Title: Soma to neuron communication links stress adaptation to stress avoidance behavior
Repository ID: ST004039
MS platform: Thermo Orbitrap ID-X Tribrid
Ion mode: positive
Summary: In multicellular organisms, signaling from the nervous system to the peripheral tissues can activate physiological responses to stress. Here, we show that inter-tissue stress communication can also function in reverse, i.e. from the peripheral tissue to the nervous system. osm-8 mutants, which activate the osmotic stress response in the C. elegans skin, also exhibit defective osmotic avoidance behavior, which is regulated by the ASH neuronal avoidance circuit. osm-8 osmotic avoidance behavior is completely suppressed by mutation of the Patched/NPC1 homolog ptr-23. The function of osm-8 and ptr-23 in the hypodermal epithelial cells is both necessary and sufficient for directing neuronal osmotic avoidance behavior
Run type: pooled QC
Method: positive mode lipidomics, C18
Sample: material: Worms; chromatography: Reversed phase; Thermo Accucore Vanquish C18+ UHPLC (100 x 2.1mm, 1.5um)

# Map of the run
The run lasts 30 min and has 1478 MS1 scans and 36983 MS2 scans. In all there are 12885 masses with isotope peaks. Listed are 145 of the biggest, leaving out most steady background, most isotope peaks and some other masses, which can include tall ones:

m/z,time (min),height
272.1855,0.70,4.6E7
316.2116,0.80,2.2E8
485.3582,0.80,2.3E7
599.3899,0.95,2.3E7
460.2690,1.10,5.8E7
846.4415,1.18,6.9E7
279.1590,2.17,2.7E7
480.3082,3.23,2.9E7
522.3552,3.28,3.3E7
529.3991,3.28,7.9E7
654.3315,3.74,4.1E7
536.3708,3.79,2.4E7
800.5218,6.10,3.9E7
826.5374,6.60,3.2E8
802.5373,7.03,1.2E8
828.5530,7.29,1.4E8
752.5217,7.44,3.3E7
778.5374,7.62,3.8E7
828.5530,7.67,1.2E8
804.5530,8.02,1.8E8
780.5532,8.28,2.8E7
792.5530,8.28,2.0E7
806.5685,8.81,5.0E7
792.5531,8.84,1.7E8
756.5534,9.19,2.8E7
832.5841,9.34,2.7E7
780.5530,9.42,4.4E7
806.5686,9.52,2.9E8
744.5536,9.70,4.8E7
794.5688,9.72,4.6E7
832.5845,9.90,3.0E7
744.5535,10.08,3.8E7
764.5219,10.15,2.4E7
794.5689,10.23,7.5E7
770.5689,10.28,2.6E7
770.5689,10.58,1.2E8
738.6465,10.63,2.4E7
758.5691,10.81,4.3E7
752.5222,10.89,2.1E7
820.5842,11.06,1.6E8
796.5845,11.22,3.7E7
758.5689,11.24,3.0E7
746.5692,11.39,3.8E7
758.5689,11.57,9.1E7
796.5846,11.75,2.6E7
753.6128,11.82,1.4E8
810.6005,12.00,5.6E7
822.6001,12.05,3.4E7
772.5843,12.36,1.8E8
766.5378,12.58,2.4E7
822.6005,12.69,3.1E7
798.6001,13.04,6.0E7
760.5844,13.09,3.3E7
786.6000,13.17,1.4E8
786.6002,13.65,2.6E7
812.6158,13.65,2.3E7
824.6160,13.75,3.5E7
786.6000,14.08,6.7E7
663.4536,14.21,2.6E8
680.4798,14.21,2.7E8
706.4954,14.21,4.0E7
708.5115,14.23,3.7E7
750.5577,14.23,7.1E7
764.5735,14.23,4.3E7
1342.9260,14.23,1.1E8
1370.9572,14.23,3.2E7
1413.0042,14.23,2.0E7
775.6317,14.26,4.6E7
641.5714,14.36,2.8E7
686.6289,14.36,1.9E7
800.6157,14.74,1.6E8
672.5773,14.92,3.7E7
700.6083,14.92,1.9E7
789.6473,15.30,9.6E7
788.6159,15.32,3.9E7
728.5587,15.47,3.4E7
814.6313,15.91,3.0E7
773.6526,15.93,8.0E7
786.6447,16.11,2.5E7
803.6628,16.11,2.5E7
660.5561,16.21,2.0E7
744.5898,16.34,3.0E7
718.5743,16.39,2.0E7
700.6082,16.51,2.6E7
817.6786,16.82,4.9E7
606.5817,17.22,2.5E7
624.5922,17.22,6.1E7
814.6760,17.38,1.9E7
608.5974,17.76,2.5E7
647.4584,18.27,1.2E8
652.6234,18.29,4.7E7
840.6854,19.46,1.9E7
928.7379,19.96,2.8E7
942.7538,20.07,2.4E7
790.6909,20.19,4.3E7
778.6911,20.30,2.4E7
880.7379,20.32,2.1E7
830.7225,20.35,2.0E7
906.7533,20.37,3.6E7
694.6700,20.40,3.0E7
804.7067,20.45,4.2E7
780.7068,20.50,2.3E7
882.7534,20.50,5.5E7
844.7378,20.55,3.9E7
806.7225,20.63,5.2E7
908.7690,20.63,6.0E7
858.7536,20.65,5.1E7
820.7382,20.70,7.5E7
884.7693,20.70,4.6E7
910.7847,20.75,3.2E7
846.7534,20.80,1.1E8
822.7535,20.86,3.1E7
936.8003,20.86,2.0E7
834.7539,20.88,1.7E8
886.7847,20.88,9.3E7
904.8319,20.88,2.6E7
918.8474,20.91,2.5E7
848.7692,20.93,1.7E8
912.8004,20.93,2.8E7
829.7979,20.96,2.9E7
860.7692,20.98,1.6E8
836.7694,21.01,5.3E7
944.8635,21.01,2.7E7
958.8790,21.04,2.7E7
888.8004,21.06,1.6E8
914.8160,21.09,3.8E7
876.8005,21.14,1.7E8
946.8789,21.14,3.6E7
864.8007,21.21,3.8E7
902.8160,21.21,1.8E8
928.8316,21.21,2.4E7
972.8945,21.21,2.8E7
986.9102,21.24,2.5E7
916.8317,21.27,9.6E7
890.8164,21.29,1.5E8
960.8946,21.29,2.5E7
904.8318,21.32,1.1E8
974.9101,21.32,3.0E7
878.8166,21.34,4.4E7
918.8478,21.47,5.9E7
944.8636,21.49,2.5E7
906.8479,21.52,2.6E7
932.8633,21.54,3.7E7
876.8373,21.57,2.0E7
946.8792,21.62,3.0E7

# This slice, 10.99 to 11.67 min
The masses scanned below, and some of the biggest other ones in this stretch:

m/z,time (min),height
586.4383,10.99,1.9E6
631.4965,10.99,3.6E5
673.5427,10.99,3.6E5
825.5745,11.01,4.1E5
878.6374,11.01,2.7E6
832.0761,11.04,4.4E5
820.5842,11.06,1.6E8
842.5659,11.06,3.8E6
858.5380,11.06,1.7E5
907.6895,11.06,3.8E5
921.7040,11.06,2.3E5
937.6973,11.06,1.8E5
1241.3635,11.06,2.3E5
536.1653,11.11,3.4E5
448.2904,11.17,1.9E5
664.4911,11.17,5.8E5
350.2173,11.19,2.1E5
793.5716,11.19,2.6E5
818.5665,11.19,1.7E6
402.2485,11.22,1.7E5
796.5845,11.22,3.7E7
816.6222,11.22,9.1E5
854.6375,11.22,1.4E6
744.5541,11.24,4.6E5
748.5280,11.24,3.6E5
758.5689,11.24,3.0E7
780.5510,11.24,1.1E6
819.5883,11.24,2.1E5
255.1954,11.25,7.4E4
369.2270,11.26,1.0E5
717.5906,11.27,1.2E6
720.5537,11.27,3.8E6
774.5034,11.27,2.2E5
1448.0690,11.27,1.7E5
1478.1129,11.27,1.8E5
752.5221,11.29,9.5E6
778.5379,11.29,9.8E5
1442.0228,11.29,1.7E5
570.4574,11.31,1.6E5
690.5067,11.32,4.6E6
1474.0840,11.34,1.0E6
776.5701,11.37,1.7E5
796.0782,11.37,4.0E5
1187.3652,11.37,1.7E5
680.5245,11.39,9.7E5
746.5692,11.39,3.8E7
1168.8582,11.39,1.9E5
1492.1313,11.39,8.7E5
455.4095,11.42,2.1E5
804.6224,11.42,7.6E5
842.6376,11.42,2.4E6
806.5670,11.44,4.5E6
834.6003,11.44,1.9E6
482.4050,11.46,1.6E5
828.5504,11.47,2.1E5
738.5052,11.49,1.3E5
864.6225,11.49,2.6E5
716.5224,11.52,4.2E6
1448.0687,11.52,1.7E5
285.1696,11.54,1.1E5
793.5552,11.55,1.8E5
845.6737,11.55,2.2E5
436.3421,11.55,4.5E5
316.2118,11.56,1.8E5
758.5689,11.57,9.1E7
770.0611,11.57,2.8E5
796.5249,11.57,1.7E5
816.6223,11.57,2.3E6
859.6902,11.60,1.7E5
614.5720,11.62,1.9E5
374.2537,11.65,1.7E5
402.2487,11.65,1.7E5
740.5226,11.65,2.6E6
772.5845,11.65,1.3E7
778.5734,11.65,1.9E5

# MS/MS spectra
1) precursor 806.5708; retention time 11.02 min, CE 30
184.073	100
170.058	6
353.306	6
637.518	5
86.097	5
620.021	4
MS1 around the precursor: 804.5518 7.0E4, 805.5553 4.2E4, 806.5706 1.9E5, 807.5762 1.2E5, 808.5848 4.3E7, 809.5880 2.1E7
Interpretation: Fragments are those of a phosphatidylcholine. Mass fits PC 38:6, C46H80NO8P, as [M+H]+. Sum composition; the individual chains are not resolved.
Assigned peaks:
86.097 C5H12N+
170.058 C4H13NO4P+
184.073 C5H15NO4P+
637.518 C42H69O4+

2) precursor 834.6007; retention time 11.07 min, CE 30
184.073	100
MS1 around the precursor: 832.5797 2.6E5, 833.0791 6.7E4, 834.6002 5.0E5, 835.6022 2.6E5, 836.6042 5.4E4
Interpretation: [M+H]+ of PC 40:6, C48H84NO8P.
Assigned peaks:
184.073 C5H15NO4P+

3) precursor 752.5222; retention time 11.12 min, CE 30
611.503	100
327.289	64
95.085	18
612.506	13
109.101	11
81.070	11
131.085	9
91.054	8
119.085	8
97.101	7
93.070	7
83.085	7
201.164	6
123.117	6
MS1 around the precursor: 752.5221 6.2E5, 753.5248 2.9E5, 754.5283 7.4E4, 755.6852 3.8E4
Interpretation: phosphatidylethanolamine; PE 37:5; C42H74NO8P; [M+H]+.
Assigned peaks:
81.070 C6H9+
83.085 C6H11+
91.054 C7H7+
93.070 C7H9+
95.085 C7H11+
97.101 C7H13+
109.101 C8H13+
119.085 C9H11+
123.117 C9H15+
131.085 C10H11+
201.164 C15H21+
327.289 C20H39O3+
611.503 C40H67O4+

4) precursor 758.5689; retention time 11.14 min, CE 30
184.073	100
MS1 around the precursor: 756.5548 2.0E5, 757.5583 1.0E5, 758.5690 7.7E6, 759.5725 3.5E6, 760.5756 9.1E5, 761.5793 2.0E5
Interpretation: [M+H]+ of PC 34:2, C42H80NO8P.
Assigned peaks:
184.073 C5H15NO4P+

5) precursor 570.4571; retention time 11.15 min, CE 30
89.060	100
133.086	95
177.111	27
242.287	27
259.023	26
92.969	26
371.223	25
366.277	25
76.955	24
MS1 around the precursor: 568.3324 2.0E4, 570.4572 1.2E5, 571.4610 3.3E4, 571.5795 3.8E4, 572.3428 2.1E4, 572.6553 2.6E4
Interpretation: C29H64NO9+; most likely C29H60O9 as [M+NH4]+. No structure assigned.
Candidates for C29H60O9 [M+NH4]+, with the chance of each:
CCCCCCCCCCCC(C)OCCOCCOCCOCCOCCOCCOCCOCCO (0.26)
CCCCCCCCCCCCCOCCOCCOCCOCCOCCOCCOCCOCCO (0.14)
CCCCCCCCCCC(CC)OCCOCCOCCOCCOCCOCCOCCOCCO (in silico) (0.04)
CCCCCCC(CCCCCC)OCCOCCOCCOCCOCCOCCOCCOCCO (in silico) (0.03)
other (0.53)
Assigned peaks:
89.060 C4H9O2+
133.086 C6H13O3+
177.111 C8H17O4+

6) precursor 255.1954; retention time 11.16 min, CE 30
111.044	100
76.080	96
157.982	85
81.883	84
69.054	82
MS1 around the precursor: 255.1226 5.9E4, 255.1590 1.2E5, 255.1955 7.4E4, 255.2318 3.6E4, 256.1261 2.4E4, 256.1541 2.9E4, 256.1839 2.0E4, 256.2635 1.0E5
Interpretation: Ion formula probably C15H27O3+. Some main peaks are unassigned, so the spectrum may be mixed. The spectrum may be mixed.

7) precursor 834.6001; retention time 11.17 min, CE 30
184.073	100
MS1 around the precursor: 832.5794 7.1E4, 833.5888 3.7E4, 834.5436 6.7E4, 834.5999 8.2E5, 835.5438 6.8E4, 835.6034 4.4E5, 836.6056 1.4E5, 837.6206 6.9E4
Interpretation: [M+H]+ of PC 40:6, C48H84NO8P.
Assigned peaks:
184.073 C5H15NO4P+

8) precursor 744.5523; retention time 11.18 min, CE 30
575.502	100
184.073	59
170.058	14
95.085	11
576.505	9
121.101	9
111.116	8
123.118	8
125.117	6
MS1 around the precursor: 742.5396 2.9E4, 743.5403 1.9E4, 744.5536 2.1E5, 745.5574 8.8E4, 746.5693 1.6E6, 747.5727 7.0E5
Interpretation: Ion formula C41H79NO8P+; adduct and structure open.
Assigned peaks:
95.085 C7H11+
111.116 C8H15+
121.101 C9H13+
184.073 C5H15NO4P+
575.502 C37H67O4+

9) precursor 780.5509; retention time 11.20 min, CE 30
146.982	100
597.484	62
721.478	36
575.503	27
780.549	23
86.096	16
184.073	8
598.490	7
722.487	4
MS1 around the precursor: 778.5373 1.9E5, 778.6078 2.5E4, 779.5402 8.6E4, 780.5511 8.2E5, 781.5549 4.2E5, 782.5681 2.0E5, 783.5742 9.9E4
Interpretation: C42H80NNaO8P+; most likely C42H80NO8P as [M+Na]+. No structure assigned. Likely class: Glycerophospholipids.
Assigned peaks:
86.096 C5H12N+
146.982 C2H5NaO4P+
575.503 C37H67O4+
721.478 C39H71NaO8P+
780.549 C42H80NNaO8P+ precursor

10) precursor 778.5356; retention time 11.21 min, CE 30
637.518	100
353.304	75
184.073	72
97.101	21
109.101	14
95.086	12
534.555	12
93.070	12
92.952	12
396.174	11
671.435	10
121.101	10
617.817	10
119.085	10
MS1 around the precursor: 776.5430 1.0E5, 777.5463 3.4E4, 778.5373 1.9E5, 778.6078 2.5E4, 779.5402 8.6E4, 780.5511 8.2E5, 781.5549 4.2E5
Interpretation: Ion formula C44H77NO8P+; adduct and structure open.
Assigned peaks:
93.070 C7H9+
95.086 C7H11+
97.101 C7H13+
109.101 C8H13+
119.085 C9H11+
121.101 C9H13+
184.073 C5H15NO4P+
353.304 C22H41O3+
637.518 C42H69O4+

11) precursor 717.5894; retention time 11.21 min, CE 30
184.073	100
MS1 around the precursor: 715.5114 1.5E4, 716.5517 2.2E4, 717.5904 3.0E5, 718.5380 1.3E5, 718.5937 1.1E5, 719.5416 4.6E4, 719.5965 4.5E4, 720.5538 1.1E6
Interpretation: [M+H]+ of SM 35:1;O2, C40H81N2O6P (rule-based lipid annotation).
Assigned peaks:
184.073 C5H15NO4P+

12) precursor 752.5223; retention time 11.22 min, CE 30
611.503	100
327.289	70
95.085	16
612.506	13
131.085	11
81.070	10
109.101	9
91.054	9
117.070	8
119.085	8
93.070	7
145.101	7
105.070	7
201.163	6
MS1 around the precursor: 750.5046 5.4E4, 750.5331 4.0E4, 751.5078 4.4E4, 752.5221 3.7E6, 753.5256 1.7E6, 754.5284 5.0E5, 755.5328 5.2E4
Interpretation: Fragments are those of a phosphatidylethanolamine. Mass fits PE 37:5, C42H74NO8P, as [M+H]+.
Assigned peaks:
81.070 C6H9+
91.054 C7H7+
93.070 C7H9+
95.085 C7H11+
105.070 C8H9+
109.101 C8H13+
117.070 C9H9+
119.085 C9H11+
131.085 C10H11+
145.101 C11H13+
201.163 C15H21+
327.289 C20H39O3+
611.503 C40H67O4+

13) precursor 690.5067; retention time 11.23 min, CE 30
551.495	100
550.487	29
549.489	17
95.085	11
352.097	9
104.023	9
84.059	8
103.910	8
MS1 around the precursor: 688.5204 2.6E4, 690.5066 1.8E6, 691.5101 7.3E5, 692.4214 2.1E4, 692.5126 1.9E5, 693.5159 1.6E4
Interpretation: Ion formula C37H73NO8P+; adduct and structure open. Likely class: Glycerophospholipids.
Assigned peaks:
95.085 C7H11+

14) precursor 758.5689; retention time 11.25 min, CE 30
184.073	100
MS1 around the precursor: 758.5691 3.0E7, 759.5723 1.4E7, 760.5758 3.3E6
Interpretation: [M+H]+ of PC 34:2, C42H80NO8P.
Assigned peaks:
184.073 C5H15NO4P+

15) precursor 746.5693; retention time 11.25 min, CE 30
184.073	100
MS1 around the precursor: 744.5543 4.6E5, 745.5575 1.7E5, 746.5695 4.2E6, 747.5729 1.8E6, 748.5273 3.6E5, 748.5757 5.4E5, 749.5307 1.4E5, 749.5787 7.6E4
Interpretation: [M+H]+ of PC 33:1, C41H80NO8P.
Assigned peaks:
184.073 C5H15NO4P+

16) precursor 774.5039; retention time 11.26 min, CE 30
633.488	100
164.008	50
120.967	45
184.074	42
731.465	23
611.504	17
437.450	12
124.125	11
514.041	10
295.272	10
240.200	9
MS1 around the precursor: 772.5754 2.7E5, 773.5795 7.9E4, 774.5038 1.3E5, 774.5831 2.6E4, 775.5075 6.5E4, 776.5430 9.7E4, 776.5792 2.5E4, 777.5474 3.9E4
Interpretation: Ion formula C42H74NNaO8P+; adduct and structure open.
Assigned peaks:
164.008 C2H8NNaO4P+
633.488 C38H68NO4P+•

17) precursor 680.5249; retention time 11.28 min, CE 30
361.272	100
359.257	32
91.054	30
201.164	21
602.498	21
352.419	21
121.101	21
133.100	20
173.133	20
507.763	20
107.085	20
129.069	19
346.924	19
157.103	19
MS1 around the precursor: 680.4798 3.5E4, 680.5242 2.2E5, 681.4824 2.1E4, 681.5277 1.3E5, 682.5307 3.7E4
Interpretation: C43H70NO5+; most likely C43H66O5 as [M+NH4]+. No structure assigned.
Assigned peaks:
91.054 C7H7+
107.085 C8H11+
121.101 C9H13+
129.069 C10H9+
133.100 C10H13+
173.133 C13H17+
201.164 C15H21+
359.257 C23H35O3+
361.272 C23H37O3+

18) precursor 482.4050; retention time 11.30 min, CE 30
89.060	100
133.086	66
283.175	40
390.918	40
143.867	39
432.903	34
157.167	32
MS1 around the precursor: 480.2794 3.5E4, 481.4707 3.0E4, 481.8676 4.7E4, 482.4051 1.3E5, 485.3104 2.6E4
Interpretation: C25H56NO7+; most likely C25H52O7 as [M+NH4]+. No structure assigned.
Assigned peaks:
283.175 C12H27O7+

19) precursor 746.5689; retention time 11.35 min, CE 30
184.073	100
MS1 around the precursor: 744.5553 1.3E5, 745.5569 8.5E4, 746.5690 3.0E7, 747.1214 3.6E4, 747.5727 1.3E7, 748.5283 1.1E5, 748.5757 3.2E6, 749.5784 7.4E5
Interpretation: C41H81NO8P+; most likely C41H80NO8P as [M+H]+. No structure assigned.
Assigned peaks:
184.073 C5H15NO4P+

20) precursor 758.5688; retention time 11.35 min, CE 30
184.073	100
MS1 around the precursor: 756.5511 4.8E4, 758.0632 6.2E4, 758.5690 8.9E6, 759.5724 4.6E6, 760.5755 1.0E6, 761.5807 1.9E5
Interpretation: [M+H]+ of PC 34:2, C42H80NO8P.
Assigned peaks:
184.073 C5H15NO4P+

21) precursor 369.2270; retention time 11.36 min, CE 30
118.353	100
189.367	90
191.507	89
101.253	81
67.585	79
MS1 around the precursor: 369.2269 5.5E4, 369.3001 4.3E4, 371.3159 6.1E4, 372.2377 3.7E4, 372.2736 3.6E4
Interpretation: Ion formula probably C20H33O6+. Another ion of the same compound would help confirm this. Some main peaks are unassigned, so the spectrum may be mixed.

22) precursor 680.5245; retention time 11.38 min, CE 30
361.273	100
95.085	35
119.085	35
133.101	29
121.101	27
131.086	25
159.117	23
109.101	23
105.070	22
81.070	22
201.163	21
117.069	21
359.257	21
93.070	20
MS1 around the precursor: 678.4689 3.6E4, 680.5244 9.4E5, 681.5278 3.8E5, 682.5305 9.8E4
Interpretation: Ion formula probably C43H70NO5+.
Assigned peaks:
81.070 C6H9+
93.070 C7H9+
95.085 C7H11+
105.070 C8H9+
109.101 C8H13+
117.069 C9H9+
119.085 C9H11+
121.101 C9H13+
131.086 C10H11+
133.101 C10H13+
159.117 C12H15+
201.163 C15H21+
359.257 C23H35O3+
361.273 C23H37O3+

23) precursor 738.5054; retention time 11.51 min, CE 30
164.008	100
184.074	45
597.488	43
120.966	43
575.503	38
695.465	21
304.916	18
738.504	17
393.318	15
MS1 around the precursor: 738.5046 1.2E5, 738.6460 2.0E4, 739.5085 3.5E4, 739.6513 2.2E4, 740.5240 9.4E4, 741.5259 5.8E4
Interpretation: Ion formula C39H74NNaO8P+; adduct and structure open.
Assigned peaks:
164.008 C2H8NNaO4P+
575.503 C37H67O4+
738.504 C39H74NNaO8P+ precursor

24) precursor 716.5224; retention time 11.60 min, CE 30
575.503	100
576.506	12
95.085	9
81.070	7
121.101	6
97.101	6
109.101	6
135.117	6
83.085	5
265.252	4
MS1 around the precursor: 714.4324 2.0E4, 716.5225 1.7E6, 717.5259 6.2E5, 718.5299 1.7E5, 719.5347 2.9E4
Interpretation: [M+H]+ of PE 34:2, C39H74NO8P (rule-based lipid annotation). Sum composition; the individual chains are not resolved.
Assigned peaks:
81.070 C6H9+
83.085 C6H11+
95.085 C7H11+
97.101 C7H13+
109.101 C8H13+
121.101 C9H13+
135.117 C10H15+
265.252 C18H33O+
575.503 C37H67O4+

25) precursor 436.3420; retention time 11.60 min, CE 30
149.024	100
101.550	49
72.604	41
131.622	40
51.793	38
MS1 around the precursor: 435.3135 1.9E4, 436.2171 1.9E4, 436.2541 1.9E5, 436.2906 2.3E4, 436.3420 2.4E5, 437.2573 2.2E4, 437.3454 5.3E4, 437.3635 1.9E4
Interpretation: Ion formula probably C26H46NO4+. A better scan would help confirm this. Some main peaks are unassigned, so the spectrum may be mixed.

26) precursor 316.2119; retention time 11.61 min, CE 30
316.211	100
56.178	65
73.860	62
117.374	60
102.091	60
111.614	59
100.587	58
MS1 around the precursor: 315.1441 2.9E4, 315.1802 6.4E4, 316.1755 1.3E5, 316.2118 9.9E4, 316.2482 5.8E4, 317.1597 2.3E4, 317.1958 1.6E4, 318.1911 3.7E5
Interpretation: Ion formula probably C16H30NO5+. A better scan would help confirm this. Some main peaks are unassigned, so the spectrum may be mixed. The spectrum may be mixed.

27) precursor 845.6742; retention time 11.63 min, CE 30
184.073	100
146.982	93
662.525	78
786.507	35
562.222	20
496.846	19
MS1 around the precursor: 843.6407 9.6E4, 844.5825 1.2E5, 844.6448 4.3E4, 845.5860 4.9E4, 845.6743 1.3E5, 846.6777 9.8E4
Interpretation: A weak lead: PE 42:2, C47H90NO8P, [M+NH4]+. A better scan would help confirm this.
Assigned peaks:
184.073 C5H15NO4P+

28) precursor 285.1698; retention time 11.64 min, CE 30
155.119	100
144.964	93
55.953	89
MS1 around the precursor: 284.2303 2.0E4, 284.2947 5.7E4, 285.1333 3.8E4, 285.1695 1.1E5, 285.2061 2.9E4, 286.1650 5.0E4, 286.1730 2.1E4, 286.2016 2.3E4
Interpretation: Ion formula probably C15H25O5+. Another ion of the same compound would help confirm this. Some main peaks are unassigned, so the spectrum may be mixed.

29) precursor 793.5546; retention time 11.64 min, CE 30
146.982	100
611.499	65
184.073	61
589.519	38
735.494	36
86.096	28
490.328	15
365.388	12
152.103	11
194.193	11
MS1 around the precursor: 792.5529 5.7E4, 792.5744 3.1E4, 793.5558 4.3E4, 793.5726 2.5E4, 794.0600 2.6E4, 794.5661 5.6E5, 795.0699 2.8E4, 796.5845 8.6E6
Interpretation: Ion formula probably C45H79NO8P+. The selected precursor is its M+1 isotope peak. The spectrum may be mixed.

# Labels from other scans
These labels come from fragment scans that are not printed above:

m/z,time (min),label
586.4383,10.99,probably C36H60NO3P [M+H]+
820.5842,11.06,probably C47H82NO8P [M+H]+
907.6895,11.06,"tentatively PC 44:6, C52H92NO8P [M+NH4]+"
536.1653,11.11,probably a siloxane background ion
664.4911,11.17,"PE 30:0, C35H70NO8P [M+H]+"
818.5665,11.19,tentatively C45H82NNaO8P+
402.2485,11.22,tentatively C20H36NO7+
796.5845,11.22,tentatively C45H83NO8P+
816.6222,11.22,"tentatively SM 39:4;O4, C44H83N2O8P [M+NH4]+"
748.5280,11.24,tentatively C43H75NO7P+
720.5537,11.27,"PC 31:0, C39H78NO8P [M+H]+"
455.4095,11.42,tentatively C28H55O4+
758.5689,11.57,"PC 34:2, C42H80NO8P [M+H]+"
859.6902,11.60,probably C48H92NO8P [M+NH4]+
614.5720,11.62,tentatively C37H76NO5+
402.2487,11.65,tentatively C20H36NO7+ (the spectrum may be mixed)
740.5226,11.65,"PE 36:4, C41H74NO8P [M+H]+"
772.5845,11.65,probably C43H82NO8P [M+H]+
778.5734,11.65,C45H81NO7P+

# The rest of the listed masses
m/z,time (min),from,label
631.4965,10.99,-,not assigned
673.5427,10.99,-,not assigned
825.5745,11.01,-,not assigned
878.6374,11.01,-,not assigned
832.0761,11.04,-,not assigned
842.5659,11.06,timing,probably [M+Na]+ of the molecule that gives 820.5842 (C47H82NO8P)
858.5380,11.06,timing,probably [M+K]+ of the molecule that gives 820.5842 (C47H82NO8P)
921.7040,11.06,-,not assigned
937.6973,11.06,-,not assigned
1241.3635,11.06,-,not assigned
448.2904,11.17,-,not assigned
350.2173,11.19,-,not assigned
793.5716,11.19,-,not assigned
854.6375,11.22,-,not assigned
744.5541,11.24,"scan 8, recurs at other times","C41H79NO8P+ (perhaps background, or a peak's tail)"
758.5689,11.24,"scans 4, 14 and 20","PC 34:2, C42H80NO8P [M+H]+"
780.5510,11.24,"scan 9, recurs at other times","probably C42H80NO8P [M+Na]+ (perhaps background, or a peak's tail)"
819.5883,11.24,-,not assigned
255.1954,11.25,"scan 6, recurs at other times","tentatively C15H27O3+ (the spectrum may be mixed) (perhaps background, or a peak's tail)"
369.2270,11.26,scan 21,tentatively C20H33O6+ (the spectrum may be mixed)
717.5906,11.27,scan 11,"SM 35:1;O2, C40H81N2O6P [M+H]+"
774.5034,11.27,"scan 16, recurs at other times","C42H74NNaO8P+ (perhaps background, or a peak's tail)"
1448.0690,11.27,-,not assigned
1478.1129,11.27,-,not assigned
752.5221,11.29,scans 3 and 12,"PE 37:5, C42H74NO8P [M+H]+"
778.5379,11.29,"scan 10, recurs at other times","C44H77NO8P+ (perhaps background, or a peak's tail)"
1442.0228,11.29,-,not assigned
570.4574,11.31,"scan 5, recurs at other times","probably C29H60O9 [M+NH4]+ (perhaps background, or a peak's tail)"
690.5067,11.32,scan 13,C37H73NO8P+
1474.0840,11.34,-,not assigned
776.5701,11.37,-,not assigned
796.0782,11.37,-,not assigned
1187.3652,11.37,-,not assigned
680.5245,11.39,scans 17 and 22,probably C43H66O5 [M+NH4]+
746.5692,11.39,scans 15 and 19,"PC 33:1, C41H80NO8P [M+H]+"
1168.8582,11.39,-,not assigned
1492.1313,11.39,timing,probably [2M+H]+ of the molecule that gives 746.5692 (PC 33:1)
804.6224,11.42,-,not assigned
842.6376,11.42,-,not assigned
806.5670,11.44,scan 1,"PC 38:6, C46H80NO8P [M+H]+"
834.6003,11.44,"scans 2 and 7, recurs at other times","PC 40:6, C48H84NO8P [M+H]+ (perhaps background, or a peak's tail)"
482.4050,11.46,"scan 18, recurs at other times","probably C25H52O7 [M+NH4]+ (perhaps background, or a peak's tail)"
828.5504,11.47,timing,probably [M+Na]+ of the molecule that gives 806.5670 (PC 38:6)
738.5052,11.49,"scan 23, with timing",probably [M+Na]+ of the molecule that gives 716.5224 (PE 34:2)
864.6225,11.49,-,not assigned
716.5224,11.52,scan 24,"PE 34:2, C39H74NO8P [M+H]+"
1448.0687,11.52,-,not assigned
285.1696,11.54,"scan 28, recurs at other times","tentatively C15H25O5+ (the spectrum may be mixed) (perhaps background, or a peak's tail)"
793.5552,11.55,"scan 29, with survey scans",probably an isotope peak of 792.5530
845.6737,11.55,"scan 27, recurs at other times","tentatively PE 42:2, C47H90NO8P [M+NH4]+ (perhaps background, or a peak's tail)"
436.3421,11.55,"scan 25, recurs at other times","tentatively C26H46NO4+ (the spectrum may be mixed) (perhaps background, or a peak's tail)"
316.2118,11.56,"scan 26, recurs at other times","tentatively C16H30NO5+ (the spectrum may be mixed) (perhaps background, or a peak's tail)"
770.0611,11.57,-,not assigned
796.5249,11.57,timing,probably [M+K]+ of the molecule that gives 758.5689 (PC 34:2)
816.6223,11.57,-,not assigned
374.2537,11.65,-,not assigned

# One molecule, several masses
- At 11.06 min, 3 masses probably come from one molecule, C47H82NO8P: 820.5842 [M+H]+, 842.5659 [M+Na]+ and 858.5380 [M+K]+.
- At 11.39 min, 2 masses probably come from one molecule, PC 33:1 (C41H80NO8P): 746.5692 [M+H]+ and 1492.1313 [2M+H]+.
- At 11.44 min, 2 masses probably come from one molecule, PC 38:6 (C46H80NO8P): 806.5670 [M+H]+ and 828.5504 [M+Na]+.
- At 11.52 min, 2 masses probably come from one molecule, PE 34:2 (C39H74NO8P): 716.5224 [M+H]+ and 738.5052 [M+Na]+.
- At 11.57 min, 2 masses probably come from one molecule, PC 34:2 (C42H80NO8P): 758.5689 [M+H]+ and 796.5249 [M+K]+.